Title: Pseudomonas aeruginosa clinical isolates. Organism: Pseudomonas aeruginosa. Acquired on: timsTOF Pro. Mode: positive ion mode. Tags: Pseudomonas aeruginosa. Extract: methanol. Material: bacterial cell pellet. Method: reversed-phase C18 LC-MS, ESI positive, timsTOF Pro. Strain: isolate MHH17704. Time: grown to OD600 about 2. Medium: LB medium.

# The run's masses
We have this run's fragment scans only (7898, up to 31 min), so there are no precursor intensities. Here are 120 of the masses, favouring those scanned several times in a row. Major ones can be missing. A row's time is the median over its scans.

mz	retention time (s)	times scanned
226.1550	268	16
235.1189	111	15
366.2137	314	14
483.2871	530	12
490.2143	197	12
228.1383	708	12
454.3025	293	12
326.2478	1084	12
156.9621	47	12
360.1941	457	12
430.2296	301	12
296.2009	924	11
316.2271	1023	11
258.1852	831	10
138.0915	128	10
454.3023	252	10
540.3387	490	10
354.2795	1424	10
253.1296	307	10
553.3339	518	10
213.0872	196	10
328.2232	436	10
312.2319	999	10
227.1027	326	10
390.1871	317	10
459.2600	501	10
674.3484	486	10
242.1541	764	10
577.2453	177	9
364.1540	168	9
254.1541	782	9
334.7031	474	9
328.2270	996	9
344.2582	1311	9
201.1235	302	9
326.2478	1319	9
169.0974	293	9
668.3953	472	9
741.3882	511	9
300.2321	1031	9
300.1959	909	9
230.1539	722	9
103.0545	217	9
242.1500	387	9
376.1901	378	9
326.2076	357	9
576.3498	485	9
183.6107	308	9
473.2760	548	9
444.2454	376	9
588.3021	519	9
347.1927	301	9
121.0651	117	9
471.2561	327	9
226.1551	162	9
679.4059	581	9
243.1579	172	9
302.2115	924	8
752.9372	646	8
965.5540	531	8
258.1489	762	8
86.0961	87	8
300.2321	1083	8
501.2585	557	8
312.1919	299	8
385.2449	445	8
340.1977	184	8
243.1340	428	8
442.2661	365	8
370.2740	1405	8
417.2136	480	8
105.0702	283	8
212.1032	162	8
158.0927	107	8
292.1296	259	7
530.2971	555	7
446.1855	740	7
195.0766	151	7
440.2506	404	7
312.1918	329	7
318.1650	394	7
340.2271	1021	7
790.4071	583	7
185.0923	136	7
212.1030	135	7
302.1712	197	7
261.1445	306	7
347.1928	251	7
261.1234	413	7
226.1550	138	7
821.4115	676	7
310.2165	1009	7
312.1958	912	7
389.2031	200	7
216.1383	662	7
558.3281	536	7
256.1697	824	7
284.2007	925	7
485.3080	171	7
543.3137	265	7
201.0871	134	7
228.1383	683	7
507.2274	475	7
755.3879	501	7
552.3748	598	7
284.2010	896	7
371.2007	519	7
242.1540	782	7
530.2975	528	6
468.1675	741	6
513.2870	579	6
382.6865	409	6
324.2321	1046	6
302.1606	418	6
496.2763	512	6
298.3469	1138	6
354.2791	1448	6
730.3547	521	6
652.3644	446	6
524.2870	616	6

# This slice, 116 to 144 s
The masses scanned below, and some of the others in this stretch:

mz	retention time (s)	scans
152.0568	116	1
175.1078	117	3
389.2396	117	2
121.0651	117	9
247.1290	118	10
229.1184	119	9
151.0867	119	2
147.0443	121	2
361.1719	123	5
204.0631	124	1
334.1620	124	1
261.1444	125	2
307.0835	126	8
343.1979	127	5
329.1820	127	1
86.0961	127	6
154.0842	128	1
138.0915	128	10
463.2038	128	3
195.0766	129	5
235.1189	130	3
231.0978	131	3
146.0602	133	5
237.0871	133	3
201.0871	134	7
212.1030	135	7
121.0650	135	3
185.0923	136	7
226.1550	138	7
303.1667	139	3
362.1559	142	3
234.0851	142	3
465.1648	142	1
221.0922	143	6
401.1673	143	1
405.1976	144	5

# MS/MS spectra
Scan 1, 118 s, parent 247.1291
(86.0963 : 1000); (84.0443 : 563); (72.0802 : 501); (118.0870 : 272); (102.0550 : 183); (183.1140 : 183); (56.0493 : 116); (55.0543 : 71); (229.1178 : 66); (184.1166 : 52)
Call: Tentatively H-glu-val-oh, CC(C)C(NC(=O)C(N)CCC(=O)O)C(=O)O or a related isomer (C10H18N2O5, [M+H]+). Confidence 0.51. Likely class: Carboxylic acids and derivatives.
Fragment ions: 55.0543 C4H7+; 56.0493 C3H6N+; 72.0802 C4H10N+; 84.0443 C4H6NO+; 86.0963 C5H12N+; 102.0550 C4H8NO2+; 118.0870 C5H12NO2+; 183.1140 C9H15N2O2+; 229.1178 C10H17N2O4+
Chance of each structure for C10H18N2O5 [M+H]+: 42% H-glu-val-oh, CC(C)C(NC(=O)C(N)CCC(=O)O)C(=O)O; 5% gamma-glutamylvaline, CC(C)C(NC(=O)CCC(N)C(=O)O)C(=O)O; 53% none of these

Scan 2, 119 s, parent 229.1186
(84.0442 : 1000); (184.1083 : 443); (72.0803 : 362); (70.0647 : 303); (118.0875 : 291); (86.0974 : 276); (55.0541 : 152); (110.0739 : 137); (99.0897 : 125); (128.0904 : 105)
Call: Tentatively Pyroglutamylvaline, CC(C)C(NC(=O)C1CCC(=O)N1)C(=O)O or a related isomer (C10H16N2O4, [M+H]+). Confidence 0.69. Likely class: Carboxylic acids and derivatives. A better scan would help confirm this.
Fragment ions: 55.0541 C4H7+; 70.0647 C4H8N+; 72.0803 C4H10N+; 84.0442 C4H6NO+; 86.0974 C5H12N+
Chance of each structure for C10H16N2O4 [M+H]+: 39% Pyroglutamylvaline, CC(C)C(NC(=O)C1CCC(=O)N1)C(=O)O; 61% none of these

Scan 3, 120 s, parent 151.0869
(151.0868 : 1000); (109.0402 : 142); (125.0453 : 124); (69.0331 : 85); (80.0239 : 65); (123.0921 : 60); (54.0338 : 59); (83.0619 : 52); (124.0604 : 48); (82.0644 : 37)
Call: Ion formula probably C8H11N2O+.

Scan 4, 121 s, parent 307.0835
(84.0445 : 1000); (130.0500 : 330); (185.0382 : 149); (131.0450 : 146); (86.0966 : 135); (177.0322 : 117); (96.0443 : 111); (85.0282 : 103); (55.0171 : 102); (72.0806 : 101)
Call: By mass alone: 96.0443 C5H6NO+, 86.0966 C5H12N+, 85.0282 C4H5O2+, 84.0445 C4H6NO+, 72.0806 C4H10N+. Commonly read as 84.0445 (glutamate or glutamine fragment), though other structures fit. No confident formula. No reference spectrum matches.

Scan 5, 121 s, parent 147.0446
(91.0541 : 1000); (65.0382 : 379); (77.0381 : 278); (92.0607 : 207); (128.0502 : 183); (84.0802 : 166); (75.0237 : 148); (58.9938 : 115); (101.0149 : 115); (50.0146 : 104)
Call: By mass alone: 91.0541 C7H7+, 77.0381 C6H5+, 65.0382 C5H5+. Commonly read as 91.0541 (benzyl or tropylium), though other structures fit. No confident formula. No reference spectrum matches.

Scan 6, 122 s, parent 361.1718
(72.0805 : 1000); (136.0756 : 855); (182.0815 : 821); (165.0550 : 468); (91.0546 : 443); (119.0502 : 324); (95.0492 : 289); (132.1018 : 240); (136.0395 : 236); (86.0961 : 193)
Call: Tentatively Val-Asn-Glu, CC(C)C(N)C(=O)NC(CC(N)=O)C(=O)NC(CCC(=O)O)C(=O)O or a related isomer (C14H24N4O7, [M+H]+). Confidence 0.52.
Fragment ions: 72.0805 C4H10N+; 86.0961 C5H12N+; 91.0546 C7H7+; 95.0492 C6H7O+; 119.0502 C8H7O+; 132.1018 C6H14NO2+; 136.0395 C7H6NO2+; 136.0756 C8H10NO+; 165.0550 C9H9O3+; 182.0815 C9H12NO3+
Chance of each structure for C14H24N4O7 [M+H]+: 42% Val-Asn-Glu, CC(C)C(N)C(=O)NC(CC(N)=O)C(=O)NC(CCC(=O)O)C(=O)O; 58% none of these

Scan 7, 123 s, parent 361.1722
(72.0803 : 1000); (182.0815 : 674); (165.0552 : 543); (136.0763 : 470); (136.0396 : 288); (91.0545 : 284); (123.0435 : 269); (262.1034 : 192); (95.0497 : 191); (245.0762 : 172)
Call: Tentatively Val-Asn-Glu, CC(C)C(N)C(=O)NC(CC(N)=O)C(=O)NC(CCC(=O)O)C(=O)O or a related isomer (C14H24N4O7, [M+H]+). Confidence 0.52.
Fragment ions: 72.0803 C4H10N+; 91.0545 C7H7+; 95.0497 C6H7O+; 123.0435 C7H7O2+; 136.0396 C7H6NO2+; 136.0763 C8H10NO+; 165.0552 C9H9O3+; 182.0815 C9H12NO3+; 245.0762 C9H13N2O6+; 262.1034 C9H16N3O6+
Chance of each structure for C14H24N4O7 [M+H]+: 42% Val-Asn-Glu, CC(C)C(N)C(=O)NC(CC(N)=O)C(=O)NC(CCC(=O)O)C(=O)O; 58% none of these

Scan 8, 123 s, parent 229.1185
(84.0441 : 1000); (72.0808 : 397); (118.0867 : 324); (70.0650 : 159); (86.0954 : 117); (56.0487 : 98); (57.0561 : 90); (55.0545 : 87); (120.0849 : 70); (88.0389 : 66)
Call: The ion is C10H17N2O4+. Confidence 0.97. Likely class: Carboxylic acids and derivatives. A better scan would help confirm this.
Fragment ions: 55.0545 C4H7+; 56.0487 C3H6N+; 70.0650 C4H8N+; 72.0808 C4H10N+; 84.0441 C4H6NO+; 88.0389 C3H6NO2+; 118.0867 C5H12NO2+
Chance of each structure: 15% Pyroglutamylvaline, CC(C)C(NC(=O)C1CCC(=O)N1)C(=O)O as [M+H]+; 6% H-glu-val-oh, CC(C)C(NC(=O)C(N)CCC(=O)O)C(=O)O as [M+H-H2O]+; 79% none of these

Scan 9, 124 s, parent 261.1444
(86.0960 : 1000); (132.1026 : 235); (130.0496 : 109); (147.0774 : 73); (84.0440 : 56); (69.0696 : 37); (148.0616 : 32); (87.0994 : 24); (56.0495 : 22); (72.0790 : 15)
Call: Likely Leu-Glu, CC(C)CC(N)C(=O)NC(CCC(=O)O)C(=O)O or a close isomer (C11H20N2O5, [M+H]+). Confidence 0.85. Likely class: Carboxylic acids and derivatives.
Fragment ions: 84.0440 C4H6NO+; 86.0960 C5H12N+; 130.0496 C5H8NO3+; 132.1026 C6H14NO2+; 147.0774 C5H11N2O3+

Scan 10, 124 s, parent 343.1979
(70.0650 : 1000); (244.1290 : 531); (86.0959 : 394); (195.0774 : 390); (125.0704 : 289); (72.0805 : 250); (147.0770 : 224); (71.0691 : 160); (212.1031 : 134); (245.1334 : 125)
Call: Tentatively Val-Pro-Gln, CC(C)C(N)C(=O)N1CCCC1C(=O)NC(CCC(N)=O)C(=O)O or a related isomer (C15H26N4O5, [M+H]+). Confidence 0.52.
Fragment ions: 70.0650 C4H8N+; 72.0805 C4H10N+; 86.0959 C5H12N+; 125.0704 C6H9N2O+; 147.0770 C5H11N2O3+; 195.0774 C9H11N2O3+; 212.1031 C9H14N3O3+; 244.1290 C10H18N3O4+

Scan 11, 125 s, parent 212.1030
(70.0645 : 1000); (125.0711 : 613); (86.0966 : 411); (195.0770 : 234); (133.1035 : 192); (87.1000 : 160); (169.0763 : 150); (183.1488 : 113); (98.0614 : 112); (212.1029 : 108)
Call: C9H14N3O3+; most likely C9H13N3O3 as [M+H]+. No structure assigned. A better scan would help confirm this. Confidence 0.79.
Fragment ions: 70.0645 C4H8N+; 86.0966 C5H12N+; 125.0711 C6H9N2O+; 195.0770 C9H11N2O3+; 212.1029 precursor
Chance of each structure for C9H13N3O3 [M+H]+: 13% NC(=O)CC1NC(=O)C2CCCN2C1=O (in silico); 87% none of these

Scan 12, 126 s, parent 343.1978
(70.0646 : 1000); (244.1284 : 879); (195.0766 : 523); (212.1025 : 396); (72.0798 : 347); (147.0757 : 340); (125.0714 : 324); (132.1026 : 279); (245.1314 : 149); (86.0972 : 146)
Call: Tentatively Val-Pro-Gln, CC(C)C(N)C(=O)N1CCCC1C(=O)NC(CCC(N)=O)C(=O)O or a related isomer (C15H26N4O5, [M+H]+). Confidence 0.52.
Fragment ions: 70.0646 C4H8N+; 86.0972 C5H12N+; 125.0714 C6H9N2O+; 132.1026 C6H14NO2+; 147.0757 C5H11N2O3+; 195.0766 C9H11N2O3+; 212.1025 C9H14N3O3+

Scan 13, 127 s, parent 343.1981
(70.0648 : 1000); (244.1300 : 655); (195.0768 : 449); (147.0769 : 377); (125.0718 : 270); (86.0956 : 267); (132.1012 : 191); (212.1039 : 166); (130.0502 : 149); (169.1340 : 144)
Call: Tentatively Val-Pro-Gln, CC(C)C(N)C(=O)N1CCCC1C(=O)NC(CCC(N)=O)C(=O)O or a related isomer (C15H26N4O5, [M+H]+). Confidence 0.52.
Fragment ions: 70.0648 C4H8N+; 86.0956 C5H12N+; 125.0718 C6H9N2O+; 130.0502 C5H8NO3+; 132.1012 C6H14NO2+; 147.0769 C5H11N2O3+; 169.1340 C9H17N2O+; 195.0768 C9H11N2O3+; 212.1039 C9H14N3O3+; 244.1300 C10H18N3O4+

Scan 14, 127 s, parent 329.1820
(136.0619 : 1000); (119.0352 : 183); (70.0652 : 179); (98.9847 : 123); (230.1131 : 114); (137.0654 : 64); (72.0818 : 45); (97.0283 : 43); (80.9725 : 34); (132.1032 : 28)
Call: Ion formula probably C14H25N4O5+. This ion alone may not settle the call.

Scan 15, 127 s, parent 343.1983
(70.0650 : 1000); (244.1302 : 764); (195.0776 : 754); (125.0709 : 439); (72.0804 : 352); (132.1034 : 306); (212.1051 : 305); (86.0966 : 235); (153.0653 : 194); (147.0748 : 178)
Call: Tentatively Val-Pro-Gln, CC(C)C(N)C(=O)N1CCCC1C(=O)NC(CCC(N)=O)C(=O)O or a related isomer (C15H26N4O5, [M+H]+). Confidence 0.52.
Fragment ions: 70.0650 C4H8N+; 72.0804 C4H10N+; 86.0966 C5H12N+; 125.0709 C6H9N2O+; 153.0653 C7H9N2O2+; 195.0776 C9H11N2O3+; 244.1302 C10H18N3O4+

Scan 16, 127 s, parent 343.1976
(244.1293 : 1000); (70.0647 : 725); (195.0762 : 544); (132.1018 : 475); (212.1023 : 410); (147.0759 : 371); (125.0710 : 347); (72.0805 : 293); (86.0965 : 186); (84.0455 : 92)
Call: Tentatively Val-Pro-Gln, CC(C)C(N)C(=O)N1CCCC1C(=O)NC(CCC(N)=O)C(=O)O or a related isomer (C15H26N4O5, [M+H]+). Confidence 0.52.
Fragment ions: 70.0647 C4H8N+; 72.0805 C4H10N+; 84.0455 C4H6NO+; 86.0965 C5H12N+; 125.0710 C6H9N2O+; 132.1018 C6H14NO2+; 147.0759 C5H11N2O3+; 195.0762 C9H11N2O3+; 212.1023 C9H14N3O3+; 244.1293 C10H18N3O4+

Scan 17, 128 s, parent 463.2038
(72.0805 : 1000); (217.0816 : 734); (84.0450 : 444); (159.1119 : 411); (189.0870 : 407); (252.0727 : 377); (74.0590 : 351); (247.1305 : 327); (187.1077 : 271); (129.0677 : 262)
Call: C18H31N4O10+; most likely C18H30N4O10 as [M+H]+. No structure assigned. Confidence 0.89. Likely class: Polypeptides.
Fragment ions: 72.0805 C4H10N+; 84.0450 C4H6NO+; 187.1077 C8H15N2O3+; 189.0870 C7H13N2O4+; 217.0816 C8H13N2O5+; 252.0727 C8H14NO8+

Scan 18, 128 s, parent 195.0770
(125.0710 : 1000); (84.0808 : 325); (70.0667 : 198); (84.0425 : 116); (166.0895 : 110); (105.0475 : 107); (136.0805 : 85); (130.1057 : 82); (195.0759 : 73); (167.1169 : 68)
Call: The ion is C9H11N2O3+. A better scan would help confirm this. Confidence 0.96.
Fragment ions: 125.0710 C6H9N2O+; 195.0759 precursor

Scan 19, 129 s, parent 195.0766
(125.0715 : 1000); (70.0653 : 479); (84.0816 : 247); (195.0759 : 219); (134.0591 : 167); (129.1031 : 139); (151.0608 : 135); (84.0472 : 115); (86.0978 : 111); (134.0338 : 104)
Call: The ion is C9H11N2O3+. A better scan would help confirm this. Confidence 0.97.
Fragment ions: 70.0653 C4H8N+; 125.0715 C6H9N2O+; 195.0759 precursor

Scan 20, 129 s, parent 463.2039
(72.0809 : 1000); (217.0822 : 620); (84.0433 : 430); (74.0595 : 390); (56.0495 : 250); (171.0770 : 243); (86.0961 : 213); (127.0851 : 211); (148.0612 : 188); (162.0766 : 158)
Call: C18H31N4O10+; most likely C18H30N4O10 as [M+H]+. No structure assigned. A better scan would help confirm this. Confidence 0.87.
Fragment ions: 56.0495 C3H6N+; 72.0809 C4H10N+; 74.0595 C3H8NO+; 86.0961 C5H12N+; 148.0612 C5H10NO4+; 162.0766 C6H12NO4+; 171.0770 C7H11N2O3+; 217.0822 C8H13N2O5+

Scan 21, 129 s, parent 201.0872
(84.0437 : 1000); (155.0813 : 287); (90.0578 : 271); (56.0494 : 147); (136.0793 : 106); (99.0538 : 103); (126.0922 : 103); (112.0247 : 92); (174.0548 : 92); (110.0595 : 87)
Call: Ion formula probably C8H13N2O4+. A better scan would help confirm this. Confidence 0.88.
Fragment ions: 56.0494 C3H6N+; 84.0437 C4H6NO+; 110.0595 C6H8NO+; 126.0922 C7H12NO+; 155.0813 C7H11N2O2+

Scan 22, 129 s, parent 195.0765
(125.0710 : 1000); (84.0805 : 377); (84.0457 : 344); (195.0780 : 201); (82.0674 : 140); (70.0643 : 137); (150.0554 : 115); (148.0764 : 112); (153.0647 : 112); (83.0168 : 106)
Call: C9H11N2O3+; most likely C9H10N2O3 as [M+H]+. No structure assigned.

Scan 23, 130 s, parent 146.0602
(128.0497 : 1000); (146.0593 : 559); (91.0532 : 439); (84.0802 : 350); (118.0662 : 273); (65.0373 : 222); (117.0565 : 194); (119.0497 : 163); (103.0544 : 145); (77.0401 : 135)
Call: The ion is C9H8NO+. A better scan would help confirm this. Confidence 0.98.
Fragment ions: 103.0544 C8H7+; 117.0565 C8H7N+•; 118.0662 C8H8N+; 119.0497 C8H7O+; 128.0497 C9H6N+; 146.0593 precursor

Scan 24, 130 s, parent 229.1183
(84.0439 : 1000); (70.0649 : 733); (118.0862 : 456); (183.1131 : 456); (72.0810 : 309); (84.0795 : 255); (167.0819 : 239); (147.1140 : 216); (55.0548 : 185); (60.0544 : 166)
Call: Likely Pyroglutamylvaline, CC(C)C(NC(=O)C1CCC(=O)N1)C(=O)O or a close isomer (C10H16N2O4, [M+H]+). Confidence 0.75. Likely class: Carboxylic acids and derivatives.
Fragment ions: 55.0548 C4H7+; 70.0649 C4H8N+; 72.0810 C4H10N+; 84.0439 C4H6NO+; 118.0862 C5H12NO2+; 167.0819 C8H11N2O2+; 183.1131 C9H15N2O2+
Chance of each structure for C10H16N2O4 [M+H]+: 43% Pyroglutamylvaline, CC(C)C(NC(=O)C1CCC(=O)N1)C(=O)O; 57% none of these

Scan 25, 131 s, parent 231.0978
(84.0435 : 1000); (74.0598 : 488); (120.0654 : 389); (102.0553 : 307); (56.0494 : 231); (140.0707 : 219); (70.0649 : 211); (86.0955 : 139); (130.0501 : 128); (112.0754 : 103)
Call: The ion is C9H15N2O5+. Confidence 1.00. Likely class: Carboxylic acids and derivatives.
Fragment ions: 56.0494 C3H6N+; 70.0649 C4H8N+; 74.0598 C3H8NO+; 102.0553 C4H8NO2+; 112.0754 C6H10NO+; 120.0654 C4H10NO3+; 130.0501 C5H8NO3+; 140.0707 C7H10NO2+
Chance of each structure: 28% CC(O)C(NC(=O)C1CCC(=O)N1)C(=O)O as [M+H]+; 4% Glu-Thr, CC(O)C(NC(=O)C(N)CCC(=O)O)C(=O)O as [M+H-H2O]+; 68% none of these

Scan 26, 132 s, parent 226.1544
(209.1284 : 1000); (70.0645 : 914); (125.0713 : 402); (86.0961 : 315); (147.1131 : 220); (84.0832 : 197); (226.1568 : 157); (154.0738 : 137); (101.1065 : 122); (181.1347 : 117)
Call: C11H20N3O2+; most likely C11H19N3O2 as [M+H]+. No structure assigned. Confidence 0.78. Likely class: Carboxylic acids and derivatives. A better scan would help confirm this.
Fragment ions: 70.0645 C4H8N+; 86.0961 C5H12N+; 101.1065 C5H13N2+; 125.0713 C6H9N2O+; 147.1131 C6H15N2O2+; 154.0738 C7H10N2O2+•; 181.1347 C10H17N2O+; 209.1284 C11H17N2O2+; 226.1568 precursor

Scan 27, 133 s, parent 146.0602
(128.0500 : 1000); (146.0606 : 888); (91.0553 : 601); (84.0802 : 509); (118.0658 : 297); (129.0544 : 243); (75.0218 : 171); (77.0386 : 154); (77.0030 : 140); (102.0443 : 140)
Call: The ion is C9H8NO+. A better scan would help confirm this. Confidence 0.98.
Fragment ions: 77.0386 C6H5+; 91.0553 C7H7+; 118.0658 C8H8N+; 128.0500 C9H6N+; 146.0606 precursor

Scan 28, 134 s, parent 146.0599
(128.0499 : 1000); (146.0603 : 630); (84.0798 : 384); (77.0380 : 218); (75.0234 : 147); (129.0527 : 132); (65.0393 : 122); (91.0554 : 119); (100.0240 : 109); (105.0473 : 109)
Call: The ion is C9H8NO+. A better scan would help confirm this. Confidence 0.98.
Fragment ions: 65.0393 C5H5+; 77.0380 C6H5+; 128.0499 C9H6N+; 146.0603 precursor

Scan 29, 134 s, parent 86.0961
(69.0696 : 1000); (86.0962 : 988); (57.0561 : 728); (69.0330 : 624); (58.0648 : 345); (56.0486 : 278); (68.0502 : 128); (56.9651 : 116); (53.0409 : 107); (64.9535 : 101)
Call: The ion is C5H12N+. Possibly formed in the source.

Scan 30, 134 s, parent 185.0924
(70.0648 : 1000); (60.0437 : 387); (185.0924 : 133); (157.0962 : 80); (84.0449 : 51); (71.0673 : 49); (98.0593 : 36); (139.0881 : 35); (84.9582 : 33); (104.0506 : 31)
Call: C8H13N2O3+; most likely C8H12N2O3 as [M+H]+. No structure assigned. Confidence 0.80. Likely class: Carboxylic acids and derivatives. A better scan would help confirm this.
Fragment ions: 60.0437 C2H6NO+; 70.0648 C4H8N+; 84.0449 C4H6NO+; 185.0924 precursor
Chance of each structure for C8H12N2O3 [M+H]+: 28% O=C1NC(CO)C(=O)N2CCCC12; 7% O=C1C(CO)NC(=O)N2CCCC12; 65% none of these

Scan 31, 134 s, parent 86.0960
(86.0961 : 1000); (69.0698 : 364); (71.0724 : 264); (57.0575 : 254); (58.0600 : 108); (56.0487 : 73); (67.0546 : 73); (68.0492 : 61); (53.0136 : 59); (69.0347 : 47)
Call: C5H12N+; most likely C5H11N as [M+H]+. No structure assigned. Confidence 0.86.
Fragment ions: 56.0487 C3H6N+; 69.0698 C5H9+; 86.0961 precursor
Chance of each structure for C5H11N [M+H]+: 5% pentan-2-imine, CCCC(C)=N; 5% 2-methylbutan-1-imine, CCC(C)C=N; 90% none of these

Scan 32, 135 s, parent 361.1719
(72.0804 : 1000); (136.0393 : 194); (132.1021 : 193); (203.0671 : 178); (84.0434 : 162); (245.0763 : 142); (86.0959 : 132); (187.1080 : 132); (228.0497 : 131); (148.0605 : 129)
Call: Tentatively Val-Asn-Glu, CC(C)C(N)C(=O)NC(CC(N)=O)C(=O)NC(CCC(=O)O)C(=O)O or a related isomer (C14H24N4O7, [M+H]+). Confidence 0.52.
Fragment ions: 72.0804 C4H10N+; 86.0959 C5H12N+; 132.1021 C6H14NO2+; 136.0393 C7H6NO2+; 148.0605 C5H10NO4+; 187.1080 C8H15N2O3+; 203.0671 C7H11N2O5+; 228.0497 C9H10NO6+; 245.0763 C9H13N2O6+
Chance of each structure for C14H24N4O7 [M+H]+: 42% Val-Asn-Glu, CC(C)C(N)C(=O)NC(CC(N)=O)C(=O)NC(CCC(=O)O)C(=O)O; 58% none of these

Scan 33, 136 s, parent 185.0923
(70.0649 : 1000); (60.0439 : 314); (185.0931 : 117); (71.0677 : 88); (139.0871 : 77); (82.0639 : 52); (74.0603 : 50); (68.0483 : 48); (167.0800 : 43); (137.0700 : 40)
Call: C8H13N2O3+; most likely C8H12N2O3 as [M+H]+. No structure assigned. Confidence 0.84. Likely class: Carboxylic acids and derivatives. A better scan would help confirm this.
Fragment ions: 60.0439 C2H6NO+; 70.0649 C4H8N+; 74.0603 C3H8NO+; 139.0871 C7H11N2O+; 185.0931 precursor
Chance of each structure for C8H12N2O3 [M+H]+: 28% O=C1NC(CO)C(=O)N2CCCC12; 7% O=C1C(CO)NC(=O)N2CCCC12; 65% none of these

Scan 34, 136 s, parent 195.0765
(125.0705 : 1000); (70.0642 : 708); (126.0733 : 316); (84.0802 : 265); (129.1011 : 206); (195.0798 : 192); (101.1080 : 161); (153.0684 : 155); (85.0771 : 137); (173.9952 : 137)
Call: C9H11N2O3+; most likely C9H10N2O3 as [M+H]+. No structure assigned.

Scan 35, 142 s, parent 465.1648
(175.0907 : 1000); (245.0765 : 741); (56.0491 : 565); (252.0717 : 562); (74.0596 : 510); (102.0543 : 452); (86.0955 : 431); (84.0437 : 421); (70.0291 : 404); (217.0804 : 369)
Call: Ion formula probably C17H29N4O9S+. This spectrum alone may not be enough to confirm it. Confidence 0.56.
Fragment ions: 56.0491 C3H6N+; 70.0291 C3H4NO+; 74.0596 C3H8NO+; 84.0437 C4H6NO+; 102.0543 C4H8NO2+; 175.0907 C7H15N2OS+; 217.0804 C12H13N2S+; 245.0765 C9H13N2O6+; 252.0717 C8H14NO8+

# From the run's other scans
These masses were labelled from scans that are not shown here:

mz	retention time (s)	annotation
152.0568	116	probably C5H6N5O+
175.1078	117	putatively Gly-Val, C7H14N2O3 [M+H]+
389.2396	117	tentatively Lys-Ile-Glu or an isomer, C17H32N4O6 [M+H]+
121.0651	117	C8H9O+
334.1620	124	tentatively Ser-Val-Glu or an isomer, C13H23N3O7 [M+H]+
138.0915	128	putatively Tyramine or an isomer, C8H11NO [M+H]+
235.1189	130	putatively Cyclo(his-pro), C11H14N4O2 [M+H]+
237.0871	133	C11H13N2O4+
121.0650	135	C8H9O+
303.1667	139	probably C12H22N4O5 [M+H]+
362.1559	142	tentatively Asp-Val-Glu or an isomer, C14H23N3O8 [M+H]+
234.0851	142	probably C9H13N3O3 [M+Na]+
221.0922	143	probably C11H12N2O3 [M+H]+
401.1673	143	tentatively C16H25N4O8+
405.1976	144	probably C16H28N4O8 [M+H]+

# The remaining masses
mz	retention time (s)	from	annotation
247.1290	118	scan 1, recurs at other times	tentatively H-glu-val-oh or an isomer, C10H18N2O5 [M+H]+ (perhaps background, or a peak's tail)
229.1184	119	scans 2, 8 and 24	likely Pyroglutamylvaline or an isomer, C10H16N2O4 [M+H]+
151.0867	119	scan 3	tentatively C8H11N2O+
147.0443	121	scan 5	unknown
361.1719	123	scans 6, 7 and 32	tentatively Val-Asn-Glu or an isomer, C14H24N4O7 [M+H]+
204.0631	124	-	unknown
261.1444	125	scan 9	likely Leu-Glu or an isomer, C11H20N2O5 [M+H]+
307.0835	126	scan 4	unknown
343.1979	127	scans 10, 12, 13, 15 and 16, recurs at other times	tentatively Val-Pro-Gln or an isomer, C15H26N4O5 [M+H]+ (perhaps background, or a peak's tail)
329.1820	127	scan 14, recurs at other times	tentatively C14H25N4O5+ (perhaps background, or a peak's tail)
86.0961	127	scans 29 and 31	probably C5H11N [M+H]+
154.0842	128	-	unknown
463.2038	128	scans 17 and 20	probably C18H30N4O10 [M+H]+
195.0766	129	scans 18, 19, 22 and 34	probably C9H10N2O3 [M+H]+
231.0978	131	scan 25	C9H15N2O5+
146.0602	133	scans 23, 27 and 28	probably C9H8NO+
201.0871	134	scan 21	tentatively C8H13N2O4+
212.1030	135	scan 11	probably C9H13N3O3 [M+H]+
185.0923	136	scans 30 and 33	probably C8H12N2O3 [M+H]+
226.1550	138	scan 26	probably C11H19N3O2 [M+H]+
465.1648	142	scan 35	tentatively C17H29N4O9S+